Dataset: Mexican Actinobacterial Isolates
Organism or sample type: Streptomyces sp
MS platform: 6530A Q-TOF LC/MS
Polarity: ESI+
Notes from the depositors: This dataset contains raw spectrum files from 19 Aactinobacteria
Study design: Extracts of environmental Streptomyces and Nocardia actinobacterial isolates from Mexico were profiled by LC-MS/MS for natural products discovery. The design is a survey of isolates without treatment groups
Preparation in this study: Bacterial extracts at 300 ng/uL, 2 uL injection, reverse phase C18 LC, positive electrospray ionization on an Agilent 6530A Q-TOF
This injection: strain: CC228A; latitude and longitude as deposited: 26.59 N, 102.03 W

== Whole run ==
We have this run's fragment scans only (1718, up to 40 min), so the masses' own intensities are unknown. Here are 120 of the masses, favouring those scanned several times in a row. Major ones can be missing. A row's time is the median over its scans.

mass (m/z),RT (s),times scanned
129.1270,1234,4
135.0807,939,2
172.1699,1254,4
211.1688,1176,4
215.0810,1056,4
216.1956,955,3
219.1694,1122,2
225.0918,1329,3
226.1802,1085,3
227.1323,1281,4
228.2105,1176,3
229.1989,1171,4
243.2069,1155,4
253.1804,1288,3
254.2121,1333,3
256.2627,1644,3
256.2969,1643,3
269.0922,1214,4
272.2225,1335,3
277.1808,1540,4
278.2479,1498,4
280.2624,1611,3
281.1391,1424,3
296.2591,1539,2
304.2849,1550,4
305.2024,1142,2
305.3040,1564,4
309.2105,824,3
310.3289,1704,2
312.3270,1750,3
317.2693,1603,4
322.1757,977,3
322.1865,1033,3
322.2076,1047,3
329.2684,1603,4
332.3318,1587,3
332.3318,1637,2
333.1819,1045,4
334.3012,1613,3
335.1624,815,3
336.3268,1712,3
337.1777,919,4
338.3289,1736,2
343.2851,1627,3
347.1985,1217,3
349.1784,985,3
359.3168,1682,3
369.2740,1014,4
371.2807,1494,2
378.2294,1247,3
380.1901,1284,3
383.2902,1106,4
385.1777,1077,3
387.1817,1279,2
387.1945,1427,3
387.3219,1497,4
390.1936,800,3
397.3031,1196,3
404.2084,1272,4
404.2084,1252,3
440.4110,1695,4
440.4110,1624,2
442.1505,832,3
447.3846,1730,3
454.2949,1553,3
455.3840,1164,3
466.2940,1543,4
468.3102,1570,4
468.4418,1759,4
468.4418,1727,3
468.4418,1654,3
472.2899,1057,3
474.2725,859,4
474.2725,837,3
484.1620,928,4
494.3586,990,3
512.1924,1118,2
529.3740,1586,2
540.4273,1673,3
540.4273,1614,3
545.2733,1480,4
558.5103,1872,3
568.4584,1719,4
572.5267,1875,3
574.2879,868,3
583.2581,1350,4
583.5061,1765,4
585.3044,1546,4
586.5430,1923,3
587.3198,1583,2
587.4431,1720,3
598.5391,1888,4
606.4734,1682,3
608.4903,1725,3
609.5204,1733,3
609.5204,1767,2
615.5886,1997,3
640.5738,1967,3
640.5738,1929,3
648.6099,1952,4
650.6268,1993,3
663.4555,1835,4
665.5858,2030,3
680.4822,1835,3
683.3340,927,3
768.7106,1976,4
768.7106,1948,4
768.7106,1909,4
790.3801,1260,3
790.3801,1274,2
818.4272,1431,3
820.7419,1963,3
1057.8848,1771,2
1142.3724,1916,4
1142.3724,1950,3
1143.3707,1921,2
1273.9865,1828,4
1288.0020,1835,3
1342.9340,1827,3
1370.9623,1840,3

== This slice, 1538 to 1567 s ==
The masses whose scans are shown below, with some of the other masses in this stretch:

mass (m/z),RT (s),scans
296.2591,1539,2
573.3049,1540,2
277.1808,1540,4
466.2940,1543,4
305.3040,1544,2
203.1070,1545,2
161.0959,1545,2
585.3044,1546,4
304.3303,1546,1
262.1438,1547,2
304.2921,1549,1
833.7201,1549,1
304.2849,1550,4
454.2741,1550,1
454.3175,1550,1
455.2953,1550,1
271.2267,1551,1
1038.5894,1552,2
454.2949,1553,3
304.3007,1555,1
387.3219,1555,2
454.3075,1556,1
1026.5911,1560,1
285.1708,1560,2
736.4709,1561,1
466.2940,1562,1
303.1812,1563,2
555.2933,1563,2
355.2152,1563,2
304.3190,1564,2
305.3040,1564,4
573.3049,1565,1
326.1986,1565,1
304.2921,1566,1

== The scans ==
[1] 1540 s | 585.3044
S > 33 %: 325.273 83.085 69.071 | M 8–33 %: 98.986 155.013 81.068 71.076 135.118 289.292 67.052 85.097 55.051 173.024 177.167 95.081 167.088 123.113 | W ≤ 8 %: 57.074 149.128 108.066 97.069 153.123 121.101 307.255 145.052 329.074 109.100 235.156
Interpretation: Likely the lipid LPI 17:1 (C26H49O12P, [M+H]+). Estimated probability 0.75.
Fragment ions:
69.071 = C5H9+
81.068 = C6H9+
83.085 = C6H11+
98.986 = H4O4P+
109.100 = C8H13+
121.101 = C9H13+
135.118 = C10H15+
235.156 = C11H23O5+
289.292 = C21H37+
325.273 = C20H37O3+

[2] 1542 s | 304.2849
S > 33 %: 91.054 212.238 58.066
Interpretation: Tentative formulas, best first: C17H38NO3+, score 0.67. If C17H38NO3+: assigned product ions: 212.238 C14H30N+, 91.054 C7H7+, 58.066 C3H8N+. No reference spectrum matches.

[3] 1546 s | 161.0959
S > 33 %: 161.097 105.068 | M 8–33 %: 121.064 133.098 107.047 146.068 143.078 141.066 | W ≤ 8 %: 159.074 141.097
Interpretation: Best ion formula, uncertain: C11H13O+. The call may need more than this one scan.

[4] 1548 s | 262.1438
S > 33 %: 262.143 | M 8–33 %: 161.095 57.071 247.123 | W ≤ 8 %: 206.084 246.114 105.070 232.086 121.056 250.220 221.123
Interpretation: Likely formula C15H19NO3 ([M+H]+, ion C15H20NO3+). Estimated probability 0.76.
Fragment ions:
57.071 = C4H9+
105.070 = C8H9+
161.095 = C11H13O+
246.114 = C14H16NO3+
262.143 = C15H20NO3+ (precursor)

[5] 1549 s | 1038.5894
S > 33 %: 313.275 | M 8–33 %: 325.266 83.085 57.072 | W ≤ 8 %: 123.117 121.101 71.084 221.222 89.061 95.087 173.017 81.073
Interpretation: Low-mass fragments fit 89.061 C4H9O2+, 83.085 C6H11+, 71.084 C5H11+, 57.072 C4H9+. No formula scored well. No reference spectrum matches.

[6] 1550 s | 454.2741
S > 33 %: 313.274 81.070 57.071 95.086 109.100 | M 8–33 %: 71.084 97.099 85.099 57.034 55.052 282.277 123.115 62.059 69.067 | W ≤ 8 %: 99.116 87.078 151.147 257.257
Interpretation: Low-mass fragments fit 99.116 C7H15+, 71.084 C5H11+, 62.059 C2H8NO+, 57.071 C4H9+, 57.034 C3H5O+. No formula scored well. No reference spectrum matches.

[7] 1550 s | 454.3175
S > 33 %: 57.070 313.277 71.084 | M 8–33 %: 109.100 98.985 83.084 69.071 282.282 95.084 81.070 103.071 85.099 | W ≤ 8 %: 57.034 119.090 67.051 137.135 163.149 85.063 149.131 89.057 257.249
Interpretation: Best ion formula, uncertain: C25H44NO6+. Estimated probability 0.58.
Fragment ions:
57.034 = C3H5O+
57.070 = C4H9+
69.071 = C5H9+
71.084 = C5H11+
81.070 = C6H9+
83.084 = C6H11+
85.099 = C6H13+
95.084 = C7H11+
109.100 = C8H13+
149.131 = C11H17+
163.149 = C12H19+
257.249 = C16H33O2+
282.282 = C18H36NO+

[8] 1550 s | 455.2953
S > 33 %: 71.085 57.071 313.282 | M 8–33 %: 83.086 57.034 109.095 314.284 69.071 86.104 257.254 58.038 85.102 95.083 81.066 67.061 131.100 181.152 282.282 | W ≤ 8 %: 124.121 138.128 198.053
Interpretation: Composition C21H45NO7P+; not identified further. What was isolated is the M+1 isotope of that ion. Estimated probability 0.95.

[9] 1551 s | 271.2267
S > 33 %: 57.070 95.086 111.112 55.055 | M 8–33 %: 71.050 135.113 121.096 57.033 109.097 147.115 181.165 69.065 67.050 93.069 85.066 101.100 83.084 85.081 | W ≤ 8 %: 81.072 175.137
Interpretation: Best ion formula, uncertain: C16H31O3+. Estimated probability 0.56.
Fragment ions:
55.055 = C4H7+
57.033 = C3H5O+
57.070 = C4H9+
71.050 = C4H7O+
81.072 = C6H9+
83.084 = C6H11+
85.066 = C5H9O+
93.069 = C7H9+
95.086 = C7H11+
147.115 = C11H15+

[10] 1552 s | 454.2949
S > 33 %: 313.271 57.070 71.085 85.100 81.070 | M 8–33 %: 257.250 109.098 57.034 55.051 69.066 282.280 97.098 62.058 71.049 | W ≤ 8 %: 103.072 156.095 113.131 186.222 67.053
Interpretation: lysophosphatidylethanolamine; LPE 16:0; C21H44NO7P; [M+H]+. The spectrum gives chain length, not branching or attachment site.
Fragment ions:
57.034 = C3H5O+
57.070 = C4H9+
67.053 = C5H7+
71.049 = C4H7O+
71.085 = C5H11+
81.070 = C6H9+
85.100 = C6H13+
186.222 = C12H28N+
257.250 = C16H33O2+
282.280 = C18H36NO+
313.271 = C19H37O3+

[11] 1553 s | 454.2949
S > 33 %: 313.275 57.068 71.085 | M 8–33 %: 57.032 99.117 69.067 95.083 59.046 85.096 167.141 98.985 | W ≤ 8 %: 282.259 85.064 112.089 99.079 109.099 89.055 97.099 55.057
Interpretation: Fragments are those of a lysophosphatidylethanolamine. Mass fits LPE 16:0, C21H44NO7P, as [M+H]+.
Fragment ions:
57.032 = C3H5O+
57.068 = C4H9+
71.085 = C5H11+
85.064 = C5H9O+
98.985 = H4O4P+
99.079 = C6H11O+
99.117 = C7H15+
313.275 = C19H37O3+

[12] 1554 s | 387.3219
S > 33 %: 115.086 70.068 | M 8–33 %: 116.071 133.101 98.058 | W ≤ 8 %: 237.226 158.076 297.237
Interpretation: Tentatively 3-hydroxyhexadecanoyl ornithine, CCCCCCCCCCCCCC(O)CC(=O)NC(CCCN)C(=O)O or a related isomer (C21H42N2O4, [M+H]+). Estimated probability 0.70.
Possible structures for C21H42N2O4 [M+H]+ (probability):
0.27 3-hydroxyhexadecanoyl ornithine, CCCCCCCCCCCCCC(O)CC(=O)NC(CCCN)C(=O)O
0.73 something else
Fragment ions:
98.058 = C5H8NO+
115.086 = C5H11N2O+
116.071 = C5H10NO2+
133.101 = C10H13+

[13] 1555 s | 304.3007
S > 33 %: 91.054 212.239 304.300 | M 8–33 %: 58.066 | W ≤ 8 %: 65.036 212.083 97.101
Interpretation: [M]+ of C21H38N: Benzododecinium, CCCCCCCCCCCC[N+](C)(C)Cc1ccccc1, or an isomer much like it. Estimated probability 0.96.
Fragment ions:
58.066 = C3H8N+
91.054 = C7H7+
97.101 = C7H13+
212.239 = C14H30N+
304.300 = C21H38N+ (precursor)

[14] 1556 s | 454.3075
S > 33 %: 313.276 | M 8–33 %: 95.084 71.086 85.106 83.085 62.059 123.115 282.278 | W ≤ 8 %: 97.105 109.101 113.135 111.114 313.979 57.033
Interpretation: Low-mass fragments fit 83.085 C6H11+, 71.086 C5H11+, 62.059 C2H8NO+. Tentative formulas, best first: C27H40N3O3+, score 0.13. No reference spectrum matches.

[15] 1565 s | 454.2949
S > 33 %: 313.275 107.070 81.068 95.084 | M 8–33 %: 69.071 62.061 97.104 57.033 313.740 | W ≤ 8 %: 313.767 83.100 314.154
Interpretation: lysophosphatidylethanolamine; LPE 16:0; C21H44NO7P; [M+H]+.
Fragment ions:
57.033 = C3H5O+
62.061 = C2H8NO+
69.071 = C5H9+
81.068 = C6H9+
95.084 = C7H11+
107.070 = C4H11O3+
313.275 = C19H37O3+

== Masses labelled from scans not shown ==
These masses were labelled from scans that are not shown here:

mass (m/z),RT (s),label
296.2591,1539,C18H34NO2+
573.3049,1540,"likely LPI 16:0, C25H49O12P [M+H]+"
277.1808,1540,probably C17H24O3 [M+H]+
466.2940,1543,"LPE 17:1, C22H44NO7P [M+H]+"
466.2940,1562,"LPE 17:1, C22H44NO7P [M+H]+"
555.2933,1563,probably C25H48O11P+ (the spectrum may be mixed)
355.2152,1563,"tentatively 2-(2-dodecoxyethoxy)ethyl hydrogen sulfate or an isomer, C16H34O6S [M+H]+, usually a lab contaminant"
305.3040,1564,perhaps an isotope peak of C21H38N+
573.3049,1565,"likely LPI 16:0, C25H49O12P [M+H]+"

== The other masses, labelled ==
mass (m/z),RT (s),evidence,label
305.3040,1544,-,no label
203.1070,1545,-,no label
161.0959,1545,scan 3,tentatively C11H13O+
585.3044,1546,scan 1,"likely LPI 17:1, C26H49O12P [M+H]+, often an added standard"
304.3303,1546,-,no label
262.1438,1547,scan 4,probably C15H19NO3 [M+H]+
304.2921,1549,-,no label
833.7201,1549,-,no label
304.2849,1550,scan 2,no label
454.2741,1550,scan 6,no label
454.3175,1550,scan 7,tentatively C25H44NO6+
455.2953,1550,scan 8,perhaps an isotope peak of C21H45NO7P+
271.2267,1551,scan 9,tentatively C16H31O3+
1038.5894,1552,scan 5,no label
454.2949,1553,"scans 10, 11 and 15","LPE 16:0, C21H44NO7P [M+H]+"
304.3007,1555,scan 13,"Benzododecinium or an isomer, C21H38N [M]+, usually a lab contaminant"
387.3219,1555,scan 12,"tentatively 3-hydroxyhexadecanoyl ornithine or an isomer, C21H42N2O4 [M+H]+"
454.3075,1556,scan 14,no label
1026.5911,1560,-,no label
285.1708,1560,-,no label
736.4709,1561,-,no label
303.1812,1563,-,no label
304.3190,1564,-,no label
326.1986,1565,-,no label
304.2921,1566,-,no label